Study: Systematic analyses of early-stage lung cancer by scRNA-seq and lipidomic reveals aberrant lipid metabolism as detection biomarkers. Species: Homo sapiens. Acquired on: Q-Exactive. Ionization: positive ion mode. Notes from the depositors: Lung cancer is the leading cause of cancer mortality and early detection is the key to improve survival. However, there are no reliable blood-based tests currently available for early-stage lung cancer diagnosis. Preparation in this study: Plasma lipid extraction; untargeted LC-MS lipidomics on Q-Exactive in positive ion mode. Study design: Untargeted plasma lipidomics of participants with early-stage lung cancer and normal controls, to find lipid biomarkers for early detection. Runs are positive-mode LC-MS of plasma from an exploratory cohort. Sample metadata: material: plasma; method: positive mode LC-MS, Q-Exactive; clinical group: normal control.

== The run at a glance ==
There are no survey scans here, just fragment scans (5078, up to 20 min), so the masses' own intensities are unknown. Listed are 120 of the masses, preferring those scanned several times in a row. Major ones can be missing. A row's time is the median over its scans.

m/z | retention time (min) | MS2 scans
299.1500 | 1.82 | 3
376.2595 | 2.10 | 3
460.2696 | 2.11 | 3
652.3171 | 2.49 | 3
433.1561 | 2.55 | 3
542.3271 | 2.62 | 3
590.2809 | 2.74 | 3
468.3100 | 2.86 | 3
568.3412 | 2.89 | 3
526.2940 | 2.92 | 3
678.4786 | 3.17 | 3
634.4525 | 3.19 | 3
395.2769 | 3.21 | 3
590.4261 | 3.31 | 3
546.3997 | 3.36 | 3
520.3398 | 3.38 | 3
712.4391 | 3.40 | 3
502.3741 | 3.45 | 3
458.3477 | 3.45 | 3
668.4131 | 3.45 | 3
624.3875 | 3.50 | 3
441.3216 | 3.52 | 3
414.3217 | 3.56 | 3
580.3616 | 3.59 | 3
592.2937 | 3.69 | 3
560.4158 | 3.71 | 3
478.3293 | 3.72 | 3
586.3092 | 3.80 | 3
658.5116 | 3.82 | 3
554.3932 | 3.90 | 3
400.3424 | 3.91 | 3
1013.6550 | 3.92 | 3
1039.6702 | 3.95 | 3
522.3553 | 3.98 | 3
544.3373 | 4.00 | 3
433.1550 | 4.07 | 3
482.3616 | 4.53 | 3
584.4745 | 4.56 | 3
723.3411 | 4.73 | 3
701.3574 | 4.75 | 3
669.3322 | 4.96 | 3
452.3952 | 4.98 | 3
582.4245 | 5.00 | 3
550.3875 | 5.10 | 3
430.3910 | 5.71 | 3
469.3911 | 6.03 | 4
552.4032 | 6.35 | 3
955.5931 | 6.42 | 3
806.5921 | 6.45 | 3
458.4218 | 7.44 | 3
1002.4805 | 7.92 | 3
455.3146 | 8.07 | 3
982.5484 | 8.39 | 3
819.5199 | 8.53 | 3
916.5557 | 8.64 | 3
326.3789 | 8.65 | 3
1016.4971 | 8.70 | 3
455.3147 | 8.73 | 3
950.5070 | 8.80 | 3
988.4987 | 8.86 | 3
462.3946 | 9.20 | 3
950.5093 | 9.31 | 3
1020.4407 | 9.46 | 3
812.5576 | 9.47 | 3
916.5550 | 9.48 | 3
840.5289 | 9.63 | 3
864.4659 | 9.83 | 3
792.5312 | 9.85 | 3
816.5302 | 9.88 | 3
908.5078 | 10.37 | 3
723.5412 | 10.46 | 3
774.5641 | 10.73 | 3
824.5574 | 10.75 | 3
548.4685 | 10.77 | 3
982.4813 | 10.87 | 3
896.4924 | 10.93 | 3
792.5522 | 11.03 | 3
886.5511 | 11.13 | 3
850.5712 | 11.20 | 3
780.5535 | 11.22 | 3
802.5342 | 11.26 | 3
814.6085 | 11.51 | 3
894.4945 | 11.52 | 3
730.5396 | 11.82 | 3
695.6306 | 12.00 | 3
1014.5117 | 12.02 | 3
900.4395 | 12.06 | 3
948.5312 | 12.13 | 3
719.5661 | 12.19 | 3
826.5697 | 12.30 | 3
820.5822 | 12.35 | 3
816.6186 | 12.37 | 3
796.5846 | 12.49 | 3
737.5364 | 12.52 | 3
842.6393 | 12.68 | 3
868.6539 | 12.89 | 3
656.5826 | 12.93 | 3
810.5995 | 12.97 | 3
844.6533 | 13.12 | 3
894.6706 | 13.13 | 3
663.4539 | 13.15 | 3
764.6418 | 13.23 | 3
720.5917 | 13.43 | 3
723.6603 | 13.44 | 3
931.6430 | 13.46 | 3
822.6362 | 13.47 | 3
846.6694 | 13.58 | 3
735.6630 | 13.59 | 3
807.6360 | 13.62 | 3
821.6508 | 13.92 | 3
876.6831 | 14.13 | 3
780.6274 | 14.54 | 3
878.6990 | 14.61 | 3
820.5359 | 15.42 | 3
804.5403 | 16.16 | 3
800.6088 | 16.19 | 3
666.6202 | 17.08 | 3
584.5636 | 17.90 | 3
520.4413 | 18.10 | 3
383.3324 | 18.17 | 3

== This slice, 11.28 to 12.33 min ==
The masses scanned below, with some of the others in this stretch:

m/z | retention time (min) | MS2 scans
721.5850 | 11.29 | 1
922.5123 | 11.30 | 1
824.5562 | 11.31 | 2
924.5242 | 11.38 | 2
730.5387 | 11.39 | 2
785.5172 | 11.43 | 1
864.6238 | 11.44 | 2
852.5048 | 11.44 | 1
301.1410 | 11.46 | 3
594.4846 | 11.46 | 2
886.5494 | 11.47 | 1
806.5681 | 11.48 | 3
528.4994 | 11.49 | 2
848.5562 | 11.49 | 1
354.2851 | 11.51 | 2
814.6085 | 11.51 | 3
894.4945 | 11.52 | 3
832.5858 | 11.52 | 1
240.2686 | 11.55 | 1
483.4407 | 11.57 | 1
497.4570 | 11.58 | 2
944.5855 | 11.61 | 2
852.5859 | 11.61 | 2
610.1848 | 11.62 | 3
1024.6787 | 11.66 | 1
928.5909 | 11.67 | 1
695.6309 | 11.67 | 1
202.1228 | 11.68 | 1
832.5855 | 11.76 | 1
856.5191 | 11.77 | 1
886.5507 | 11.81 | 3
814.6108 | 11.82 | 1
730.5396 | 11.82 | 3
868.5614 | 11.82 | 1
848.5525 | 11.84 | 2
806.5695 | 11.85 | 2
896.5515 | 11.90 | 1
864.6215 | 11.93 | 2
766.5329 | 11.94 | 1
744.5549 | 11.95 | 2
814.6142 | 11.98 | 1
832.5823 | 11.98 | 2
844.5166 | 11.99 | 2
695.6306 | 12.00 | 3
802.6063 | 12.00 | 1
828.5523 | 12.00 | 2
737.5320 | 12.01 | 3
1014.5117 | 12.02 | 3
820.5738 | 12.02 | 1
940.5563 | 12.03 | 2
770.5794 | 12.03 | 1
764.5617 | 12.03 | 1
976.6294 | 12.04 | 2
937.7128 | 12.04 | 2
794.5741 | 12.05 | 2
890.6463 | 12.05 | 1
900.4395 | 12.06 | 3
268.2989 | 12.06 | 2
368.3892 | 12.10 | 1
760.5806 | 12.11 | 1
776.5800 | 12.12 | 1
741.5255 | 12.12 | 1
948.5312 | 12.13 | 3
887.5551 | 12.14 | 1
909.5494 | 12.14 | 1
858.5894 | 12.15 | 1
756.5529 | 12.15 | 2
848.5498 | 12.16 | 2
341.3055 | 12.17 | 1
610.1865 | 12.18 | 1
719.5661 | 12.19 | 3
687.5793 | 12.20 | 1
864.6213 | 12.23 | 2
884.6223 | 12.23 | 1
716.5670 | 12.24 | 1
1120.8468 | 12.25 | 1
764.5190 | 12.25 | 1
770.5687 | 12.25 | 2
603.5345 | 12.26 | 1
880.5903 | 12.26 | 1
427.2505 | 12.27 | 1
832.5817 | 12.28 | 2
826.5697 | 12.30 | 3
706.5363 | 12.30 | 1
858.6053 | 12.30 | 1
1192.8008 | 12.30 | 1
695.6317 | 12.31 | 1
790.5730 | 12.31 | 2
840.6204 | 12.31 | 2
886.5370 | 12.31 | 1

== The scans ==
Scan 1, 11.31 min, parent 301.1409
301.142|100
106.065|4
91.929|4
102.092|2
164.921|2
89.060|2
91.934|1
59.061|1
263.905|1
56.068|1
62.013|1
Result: Small ions: 89.060 C4H9O2+, 59.061 C2H7N2+. No formula scored well. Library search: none.

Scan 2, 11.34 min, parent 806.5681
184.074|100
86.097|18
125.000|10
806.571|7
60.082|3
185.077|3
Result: phosphatidylcholine; PC 38:6; C46H80NO8P; [M+H]+. Only the total of carbons and double bonds is known.
Fragment ions:
- 806.571 precursor
- 125.000 C2H6O4P+
- 86.097 C5H12N+

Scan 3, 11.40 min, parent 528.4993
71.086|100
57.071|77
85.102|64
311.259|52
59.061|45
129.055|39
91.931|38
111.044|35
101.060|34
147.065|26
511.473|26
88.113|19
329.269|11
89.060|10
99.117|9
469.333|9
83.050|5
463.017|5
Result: Likely formula C32H62O4 ([M+NH4]+, ion C32H66NO4+). Likely class: Fatty Acyls.
Candidates for C32H62O4 [M+NH4]+, with the chance of each:
- 0.23 bis(11-methyldodecyl) hexanedioate, CC(C)CCCCCCCCCCOC(=O)CCCCC(=O)OCCCCCCCCCCC(C)C
- 0.06 ditridecyl hexanedioate, CCCCCCCCCCCCCOC(=O)CCCCC(=O)OCCCCCCCCCCCCC
- 0.05 bis(3-butylnonyl) hexanedioate, CCCCCCC(CCCC)CCOC(=O)CCCCC(=O)OCCC(CCCC)CCCCCC
- 0.66 other
Fragment ions:
- 511.473 C32H63O4+ (loss of NH3)
- 329.269 C19H37O4+ (loss of C13H29N)
- 147.065 C6H11O4+
- 129.055 C6H9O3+
- 111.044 C6H7O2+
- 101.060 C5H9O2+
- 99.117 C7H15+
- 85.102 C6H13+
- 83.050 C5H7O+
- 71.086 C5H11+
- 57.071 C4H9+

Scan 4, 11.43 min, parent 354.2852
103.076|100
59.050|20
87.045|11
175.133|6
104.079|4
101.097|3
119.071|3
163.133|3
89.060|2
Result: Likely formula C17H36O6 ([M+NH4]+, ion C17H40NO6+). Likely class: Organooxygen compounds.
Candidates for C17H36O6 [M+NH4]+, with the chance of each:
- 0.42 CCCCOCCOCCOCOCCOCCOCCCC
- 0.58 other
Fragment ions:
- 175.133 C9H19O3+
- 103.076 C5H11O2+
- 87.045 C4H7O2+
- 59.050 C3H7O+

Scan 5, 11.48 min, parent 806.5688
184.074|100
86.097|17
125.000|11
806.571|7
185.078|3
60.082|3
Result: [M+H]+ of PC 38:6, C46H80NO8P (rule-based lipid annotation).
Fragment ions:
- 806.571 precursor
- 125.000 C2H6O4P+
- 86.097 C5H12N+

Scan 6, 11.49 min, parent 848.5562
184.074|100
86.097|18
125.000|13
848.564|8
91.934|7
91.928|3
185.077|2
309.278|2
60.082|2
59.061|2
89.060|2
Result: Lipid PC 38:4 (C46H84NO8P, [M+K]+); chains and positions are not fixed. Another ion of the same compound would help confirm this.
Fragment ions:
- 848.564 precursor
- 86.097 C5H12N+

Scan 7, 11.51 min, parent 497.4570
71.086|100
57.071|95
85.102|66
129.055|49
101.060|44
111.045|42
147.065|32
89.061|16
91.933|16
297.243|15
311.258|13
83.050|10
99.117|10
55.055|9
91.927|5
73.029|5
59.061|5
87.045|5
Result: Composition C31H61O4+; not identified further. Likely class: Fatty Acyls.
Fragment ions:
- 311.258 C19H35O3+ (loss of C12H26O)
- 297.243 C18H33O3+
- 147.065 C6H11O4+
- 129.055 C6H9O3+
- 111.045 C6H7O2+
- 101.060 C5H9O2+
- 99.117 C7H15+
- 87.045 C4H7O2+
- 85.102 C6H13+
- 83.050 C5H7O+
- 73.029 C3H5O2+
- 71.086 C5H11+
- 57.071 C4H9+
- 55.055 C4H7+

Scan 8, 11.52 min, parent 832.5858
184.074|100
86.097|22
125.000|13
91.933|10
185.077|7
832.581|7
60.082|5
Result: Elutes with scan 6, and together they fit one molecule, C46H84NO8P, as [M+K]+ there and [M+Na]+ here. Without that clue: [M+H]+ of PC 40:7, C48H82NO8P (rule-based lipid annotation).
Fragment ions:
- 832.581 precursor
- 125.000 C2H6O4P+
- 86.097 C5H12N+
- 60.082 C3H10N+

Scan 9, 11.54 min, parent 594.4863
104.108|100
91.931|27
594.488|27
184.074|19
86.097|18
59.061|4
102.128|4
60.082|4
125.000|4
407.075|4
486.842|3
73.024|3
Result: Likely formula C32H68NO6P ([M+H]+, ion C32H69NO6P+). Likely class: Glycerophospholipids.
Fragment ions:
- 594.488 precursor
- 104.108 C5H14NO+
- 86.097 C5H12N+

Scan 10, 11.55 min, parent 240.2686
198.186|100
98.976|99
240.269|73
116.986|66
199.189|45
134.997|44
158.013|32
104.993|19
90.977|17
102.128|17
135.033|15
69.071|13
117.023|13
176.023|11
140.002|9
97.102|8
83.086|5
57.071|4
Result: Ion formula probably C16H34N+. The call may need more than this one scan. Some main peaks are unassigned, so the spectrum may be mixed.

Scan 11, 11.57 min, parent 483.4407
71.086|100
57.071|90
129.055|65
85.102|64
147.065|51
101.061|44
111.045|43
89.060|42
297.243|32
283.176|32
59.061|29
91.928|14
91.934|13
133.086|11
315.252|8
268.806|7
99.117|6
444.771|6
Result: Likely formula C30H58O4 ([M+H]+, ion C30H59O4+). Likely class: Fatty Acyls.
Candidates for C30H58O4 [M+H]+, with the chance of each:
- 0.24 bis(10-methylundecyl) hexanedioate, CC(C)CCCCCCCCCOC(=O)CCCCC(=O)OCCCCCCCCCC(C)C
- 0.09 didodecyl hexanedioate, CCCCCCCCCCCCOC(=O)CCCCC(=O)OCCCCCCCCCCCC
- 0.05 bis(2-ethyldecyl) hexanedioate, CCCCCCCCC(CC)COC(=O)CCCCC(=O)OCC(CC)CCCCCCCC
- 0.04 bis(2-butyloctyl) hexanedioate, CCCCCCC(CCCC)COC(=O)CCCCC(=O)OCC(CCCC)CCCCCC
- 0.58 other
Fragment ions:
- 315.252 C18H35O4+ (loss of C12H24)
- 297.243 C18H33O3+ (loss of C12H26O)
- 147.065 C6H11O4+
- 129.055 C6H9O3+
- 111.045 C6H7O2+
- 101.061 C5H9O2+
- 99.117 C7H15+
- 85.102 C6H13+
- 71.086 C5H11+
- 57.071 C4H9+

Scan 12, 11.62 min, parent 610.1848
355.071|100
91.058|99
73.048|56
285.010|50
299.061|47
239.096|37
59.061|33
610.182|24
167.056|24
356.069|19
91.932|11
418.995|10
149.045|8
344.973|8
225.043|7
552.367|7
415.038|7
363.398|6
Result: Reads as siloxane background ion.

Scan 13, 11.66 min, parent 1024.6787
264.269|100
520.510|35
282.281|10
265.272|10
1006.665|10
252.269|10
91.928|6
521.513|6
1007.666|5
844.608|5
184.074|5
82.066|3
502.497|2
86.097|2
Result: Likely formula C52H97NO18 ([M+H]+, ion C52H98NO18+). Likely class: Sphingolipids.
Fragment ions:
- 1007.666 C52H95O18+ (loss of NH3)
- 1006.665 C52H96NO17+ (loss of H2O)
- 844.608 C42H86NO15+ (loss of C10H12O3)
- 282.281 C18H36NO+
- 264.269 C18H34N+
- 252.269 C17H34N+

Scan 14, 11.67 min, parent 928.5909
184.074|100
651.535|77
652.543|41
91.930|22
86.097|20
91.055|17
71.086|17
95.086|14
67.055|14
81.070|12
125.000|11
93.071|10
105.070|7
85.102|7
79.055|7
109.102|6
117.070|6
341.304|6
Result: Ion formula probably C49H87NO13P+. This scan alone may not settle the call.
Fragment ions:
- 125.000 C2H6O4P+
- 117.070 C9H9+
- 109.102 C8H13+
- 105.070 C8H9+
- 95.086 C7H11+
- 93.071 C7H9+
- 91.055 C7H7+
- 85.102 C6H13+
- 81.070 C6H9+
- 79.055 C6H7+
- 71.086 C5H11+
- 67.055 C5H7+

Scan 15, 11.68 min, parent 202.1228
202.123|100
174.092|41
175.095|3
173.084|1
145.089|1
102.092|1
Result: Tentatively 6-ethoxy-2,4-dimethylquinoline, CCOc1ccc2nc(C)cc(C)c2c1 (C13H15NO, [M+H]+). Likely class: Quinolines and derivatives.
Candidates for C13H15NO [M+H]+, with the chance of each:
- 0.67 6-ethoxy-2,4-dimethylquinoline, CCOc1ccc2nc(C)cc(C)c2c1
- 0.33 other
Fragment ions:
- 202.123 precursor
- 174.092 C11H12NO+ (loss of C2H4)

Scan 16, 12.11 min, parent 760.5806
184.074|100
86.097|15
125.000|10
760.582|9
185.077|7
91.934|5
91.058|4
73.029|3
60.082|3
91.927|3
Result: Composition C42H83NO8P+; not identified further. Likely class: Glycerophospholipids.
Fragment ions:
- 760.582 precursor
- 125.000 C2H6O4P+
- 86.097 C5H12N+

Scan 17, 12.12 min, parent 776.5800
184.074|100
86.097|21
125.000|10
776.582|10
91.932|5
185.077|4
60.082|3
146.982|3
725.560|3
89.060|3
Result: Likely formula C42H82NO9P ([M+H]+, ion C42H83NO9P+). Likely class: Glycerophospholipids.
Fragment ions:
- 776.582 precursor
- 125.000 C2H6O4P+
- 86.097 C5H12N+

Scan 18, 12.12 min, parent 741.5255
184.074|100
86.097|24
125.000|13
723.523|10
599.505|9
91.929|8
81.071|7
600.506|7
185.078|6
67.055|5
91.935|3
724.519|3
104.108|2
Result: Ion formula probably C41H75NO8P+. The selected precursor is its M+1 isotope peak.

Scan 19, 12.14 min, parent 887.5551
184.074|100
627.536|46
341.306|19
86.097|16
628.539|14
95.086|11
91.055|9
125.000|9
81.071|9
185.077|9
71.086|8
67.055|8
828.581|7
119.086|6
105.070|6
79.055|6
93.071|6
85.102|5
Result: Small ions: 105.070 C8H9+, 95.086 C7H11+, 93.071 C7H9+, 91.055 C7H7+, 86.097 C5H12N+, 85.102 C6H13+, 81.071 C6H9+, 79.055 C6H7+, 71.086 C5H11+, 67.055 C5H7+. No formula scored well. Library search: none.

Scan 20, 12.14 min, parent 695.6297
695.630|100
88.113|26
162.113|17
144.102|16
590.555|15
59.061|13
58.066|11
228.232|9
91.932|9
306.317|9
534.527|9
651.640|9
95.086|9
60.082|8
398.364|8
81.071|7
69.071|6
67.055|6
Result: Ion formula probably C42H83N2O5+.
Fragment ions:
- 695.630 precursor
- 651.640 C41H83N2O3+ (loss of CO2)
- 590.555 C38H72NO3+ (loss of C4H11NO2)
- 534.527 C35H68NO2+ (loss of C7H15NO3)
- 398.364 C24H48NO3+
- 306.317 C21H40N+
- 228.232 C14H30NO+
- 162.113 C7H16NO3+
- 144.102 C7H14NO2+
- 95.086 C7H11+
- 88.113 C5H14N+
- 81.071 C6H9+
- 69.071 C5H9+
- 67.055 C5H7+
- 60.082 C3H10N+
- 59.061 C2H7N2+
- 58.066 C3H8N+

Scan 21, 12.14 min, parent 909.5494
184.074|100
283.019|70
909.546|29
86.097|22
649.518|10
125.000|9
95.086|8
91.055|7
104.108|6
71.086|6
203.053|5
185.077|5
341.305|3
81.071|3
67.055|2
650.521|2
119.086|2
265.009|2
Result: Small ions: 104.108 C5H14NO+, 95.086 C7H11+, 91.055 C7H7+, 86.097 C5H12N+, 71.086 C5H11+. No formula scored well. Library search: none.

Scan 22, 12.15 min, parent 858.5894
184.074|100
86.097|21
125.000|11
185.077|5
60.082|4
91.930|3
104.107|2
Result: Ion formula probably C46H85NO11P+. Likely class: Glycerophospholipids.
Fragment ions:
- 125.000 C2H6O4P+
- 86.097 C5H12N+

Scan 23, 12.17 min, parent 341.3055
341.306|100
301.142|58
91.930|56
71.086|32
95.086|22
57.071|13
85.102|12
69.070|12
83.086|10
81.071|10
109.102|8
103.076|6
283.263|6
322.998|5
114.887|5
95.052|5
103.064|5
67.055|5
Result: Composition C21H41O3+; not identified further. Likely class: Glycerolipids.
Fragment ions:
- 341.306 precursor
- 283.263 C18H35O2+ (loss of C3H6O)
- 109.102 C8H13+
- 103.076 C5H11O2+
- 95.086 C7H11+
- 85.102 C6H13+
- 83.086 C6H11+
- 81.071 C6H9+
- 71.086 C5H11+
- 69.070 C5H9+
- 67.055 C5H7+
- 57.071 C4H9+

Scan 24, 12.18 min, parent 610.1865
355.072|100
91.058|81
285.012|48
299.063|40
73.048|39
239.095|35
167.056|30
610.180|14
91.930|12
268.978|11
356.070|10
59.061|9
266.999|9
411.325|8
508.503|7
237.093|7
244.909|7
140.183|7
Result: Reads as siloxane background ion.

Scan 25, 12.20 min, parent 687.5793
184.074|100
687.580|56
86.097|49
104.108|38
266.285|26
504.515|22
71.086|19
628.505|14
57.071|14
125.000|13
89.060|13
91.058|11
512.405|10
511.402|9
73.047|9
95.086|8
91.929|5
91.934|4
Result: Ion formula probably C39H80N2O5P+.
Fragment ions:
- 687.580 precursor
- 628.505 C36H71NO5P+ (loss of C3H9N)
- 504.515 C34H66NO+ (loss of C5H14NO4P)
- 266.285 C18H36N+
- 104.108 C5H14NO+
- 95.086 C7H11+
- 86.097 C5H12N+
- 71.086 C5H11+
- 57.071 C4H9+

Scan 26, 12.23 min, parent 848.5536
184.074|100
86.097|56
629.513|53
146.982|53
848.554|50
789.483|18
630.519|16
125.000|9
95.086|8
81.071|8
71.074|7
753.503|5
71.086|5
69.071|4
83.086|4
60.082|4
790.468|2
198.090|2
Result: Losses from the precursor: C3H9N to 789.483. Small ions: 95.086 C7H11+, 86.097 C5H12N+, 81.071 C6H9+. No formula scored well. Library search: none.

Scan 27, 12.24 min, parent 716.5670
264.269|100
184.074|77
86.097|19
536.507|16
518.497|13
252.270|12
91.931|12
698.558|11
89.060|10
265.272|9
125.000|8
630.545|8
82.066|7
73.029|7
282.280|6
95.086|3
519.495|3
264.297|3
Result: Losses from the precursor: H2O to 698.558, C6H12O6 to 536.507. Small ions: 89.060 C4H9O2+, 86.097 C5H12N+, 82.066 C5H8N+, 73.029 C3H5O2+. No formula scored well. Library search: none.

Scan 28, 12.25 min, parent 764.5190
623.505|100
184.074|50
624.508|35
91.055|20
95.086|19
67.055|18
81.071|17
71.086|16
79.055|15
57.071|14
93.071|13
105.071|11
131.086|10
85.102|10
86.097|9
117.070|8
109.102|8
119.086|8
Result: Composition C43H75NO8P+; not identified further. Likely class: Glycerophospholipids.
Fragment ions:
- 131.086 C10H11+
- 119.086 C9H11+
- 117.070 C9H9+
- 109.102 C8H13+
- 105.071 C8H9+
- 95.086 C7H11+
- 93.071 C7H9+
- 91.055 C7H7+
- 86.097 C5H12N+
- 85.102 C6H13+
- 81.071 C6H9+
- 79.055 C6H7+
- 71.086 C5H11+
- 67.055 C5H7+
- 57.071 C4H9+

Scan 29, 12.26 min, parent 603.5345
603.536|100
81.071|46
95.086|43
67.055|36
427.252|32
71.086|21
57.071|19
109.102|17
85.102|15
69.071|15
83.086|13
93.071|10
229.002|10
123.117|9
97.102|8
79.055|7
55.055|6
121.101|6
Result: Ion formula probably C39H71O4+.
Fragment ions:
- 603.536 precursor
- 123.117 C9H15+
- 121.101 C9H13+
- 109.102 C8H13+
- 97.102 C7H13+
- 95.086 C7H11+
- 93.071 C7H9+
- 85.102 C6H13+
- 83.086 C6H11+
- 81.071 C6H9+
- 79.055 C6H7+
- 71.086 C5H11+
- 69.071 C5H9+
- 67.055 C5H7+
- 57.071 C4H9+
- 55.055 C4H7+

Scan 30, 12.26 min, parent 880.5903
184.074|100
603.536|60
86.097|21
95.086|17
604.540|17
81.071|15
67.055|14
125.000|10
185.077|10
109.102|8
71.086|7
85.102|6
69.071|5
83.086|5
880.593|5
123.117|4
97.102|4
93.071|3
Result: Composition C45H87NO13P+; not identified further. Likely class: Glycerophospholipids. This scan alone may not settle the call.
Fragment ions:
- 880.593 precursor
- 603.536 C39H71O4+
- 125.000 C2H6O4P+
- 123.117 C9H15+
- 109.102 C8H13+
- 95.086 C7H11+
- 85.102 C6H13+
- 83.086 C6H11+
- 81.071 C6H9+
- 71.086 C5H11+
- 69.071 C5H9+
- 67.055 C5H7+

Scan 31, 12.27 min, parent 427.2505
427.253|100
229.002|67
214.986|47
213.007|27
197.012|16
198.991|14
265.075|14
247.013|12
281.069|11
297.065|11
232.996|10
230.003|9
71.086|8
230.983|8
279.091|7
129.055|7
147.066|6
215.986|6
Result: Small ions: 71.086 C5H11+. No formula scored well. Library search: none.

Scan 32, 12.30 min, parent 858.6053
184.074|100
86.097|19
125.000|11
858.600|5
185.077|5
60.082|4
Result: PC 42:8, C50H84NO8P, [M+H]+; phosphatidylcholine by its class-specific fragments.
Fragment ions:
- 858.600 precursor
- 125.000 C2H6O4P+
- 86.097 C5H12N+

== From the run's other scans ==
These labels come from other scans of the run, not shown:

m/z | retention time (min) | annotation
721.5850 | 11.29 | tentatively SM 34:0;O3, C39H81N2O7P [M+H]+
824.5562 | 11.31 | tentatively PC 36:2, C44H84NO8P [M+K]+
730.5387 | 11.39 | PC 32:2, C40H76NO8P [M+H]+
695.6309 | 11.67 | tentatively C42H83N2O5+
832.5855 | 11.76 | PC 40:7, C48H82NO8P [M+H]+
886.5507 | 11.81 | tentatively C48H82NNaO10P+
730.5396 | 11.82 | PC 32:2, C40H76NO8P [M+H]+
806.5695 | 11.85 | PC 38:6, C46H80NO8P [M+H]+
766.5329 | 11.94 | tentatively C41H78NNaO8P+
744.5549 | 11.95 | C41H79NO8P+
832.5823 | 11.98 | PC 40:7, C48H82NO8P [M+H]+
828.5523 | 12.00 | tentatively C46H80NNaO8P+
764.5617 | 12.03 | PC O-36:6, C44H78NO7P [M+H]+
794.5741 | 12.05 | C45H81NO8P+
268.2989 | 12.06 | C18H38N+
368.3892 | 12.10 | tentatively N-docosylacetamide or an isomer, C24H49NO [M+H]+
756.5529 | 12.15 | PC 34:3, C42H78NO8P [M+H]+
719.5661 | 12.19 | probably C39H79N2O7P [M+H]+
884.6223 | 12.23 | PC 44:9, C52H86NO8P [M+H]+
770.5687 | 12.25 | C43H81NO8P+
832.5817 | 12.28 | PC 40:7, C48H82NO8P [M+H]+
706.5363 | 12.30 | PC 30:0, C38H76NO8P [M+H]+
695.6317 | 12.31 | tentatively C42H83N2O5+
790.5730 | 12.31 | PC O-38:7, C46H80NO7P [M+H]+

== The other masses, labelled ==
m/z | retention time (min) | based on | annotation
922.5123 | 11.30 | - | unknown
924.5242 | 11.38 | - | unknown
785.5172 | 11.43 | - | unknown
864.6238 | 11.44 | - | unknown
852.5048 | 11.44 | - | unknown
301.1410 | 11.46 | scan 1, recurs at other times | unknown (perhaps background, or a peak's tail)
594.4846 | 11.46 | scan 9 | probably C32H68NO6P [M+H]+
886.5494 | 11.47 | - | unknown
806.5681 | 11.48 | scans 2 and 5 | PC 38:6, C46H80NO8P [M+H]+
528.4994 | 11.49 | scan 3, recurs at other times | probably C32H62O4 [M+NH4]+ (perhaps background, or a peak's tail)
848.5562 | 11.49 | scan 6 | likely PC 38:4, C46H84NO8P [M+K]+
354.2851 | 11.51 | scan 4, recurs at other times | probably C17H36O6 [M+NH4]+ (perhaps background, or a peak's tail)
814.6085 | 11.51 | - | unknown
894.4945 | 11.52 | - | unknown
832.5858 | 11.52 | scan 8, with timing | PC 40:7, C48H82NO8P [M+H]+, though it may just be [M+Na]+ of the molecule that gives 848.5562 (likely PC 38:4)
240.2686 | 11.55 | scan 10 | tentatively C16H34N+ (the spectrum may be mixed)
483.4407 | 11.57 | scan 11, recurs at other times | probably C30H58O4 [M+H]+ (perhaps background, or a peak's tail)
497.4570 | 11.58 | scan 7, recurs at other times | C31H61O4+ (perhaps background, or a peak's tail)
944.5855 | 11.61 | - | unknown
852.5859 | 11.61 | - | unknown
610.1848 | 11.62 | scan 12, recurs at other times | probably a siloxane background ion (perhaps background, or a peak's tail)
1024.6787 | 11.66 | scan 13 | probably C52H97NO18 [M+H]+
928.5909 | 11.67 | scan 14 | tentatively C49H87NO13P+
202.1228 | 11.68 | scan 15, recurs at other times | tentatively 6-ethoxy-2,4-dimethylquinoline, C13H15NO [M+H]+ (perhaps background, or a peak's tail)
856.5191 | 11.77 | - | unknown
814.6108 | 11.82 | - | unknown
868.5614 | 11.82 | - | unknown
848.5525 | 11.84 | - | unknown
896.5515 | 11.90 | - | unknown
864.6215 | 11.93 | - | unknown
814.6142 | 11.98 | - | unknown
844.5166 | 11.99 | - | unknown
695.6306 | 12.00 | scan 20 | tentatively C42H83N2O5+
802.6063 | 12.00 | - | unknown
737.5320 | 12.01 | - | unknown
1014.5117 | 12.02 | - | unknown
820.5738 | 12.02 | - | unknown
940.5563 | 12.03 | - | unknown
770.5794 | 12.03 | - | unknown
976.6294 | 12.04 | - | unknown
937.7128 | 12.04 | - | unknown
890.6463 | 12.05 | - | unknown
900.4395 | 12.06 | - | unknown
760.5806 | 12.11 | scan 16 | C42H83NO8P+
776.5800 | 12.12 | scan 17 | probably C42H82NO9P [M+H]+
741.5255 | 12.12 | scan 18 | perhaps an isotope peak of C41H75NO8P+
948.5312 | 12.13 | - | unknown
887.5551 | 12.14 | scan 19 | unknown
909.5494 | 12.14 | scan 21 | unknown
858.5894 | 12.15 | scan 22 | tentatively C46H85NO11P+
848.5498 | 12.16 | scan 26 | unknown
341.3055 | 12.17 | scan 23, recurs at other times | C21H41O3+ (perhaps background, or a peak's tail)
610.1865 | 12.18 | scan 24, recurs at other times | probably a siloxane background ion (perhaps background, or a peak's tail)
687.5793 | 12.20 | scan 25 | tentatively C39H80N2O5P+
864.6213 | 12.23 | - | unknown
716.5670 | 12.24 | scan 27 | unknown
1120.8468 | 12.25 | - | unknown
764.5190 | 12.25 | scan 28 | C43H75NO8P+
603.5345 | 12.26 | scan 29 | tentatively C39H71O4+
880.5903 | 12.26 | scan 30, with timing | probably C45H87NO13P+, though it may just be [M+Na]+ of the molecule that gives 858.6053 (PC 42:8)
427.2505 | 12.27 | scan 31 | unknown
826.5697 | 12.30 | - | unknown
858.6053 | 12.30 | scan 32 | PC 42:8, C50H84NO8P [M+H]+
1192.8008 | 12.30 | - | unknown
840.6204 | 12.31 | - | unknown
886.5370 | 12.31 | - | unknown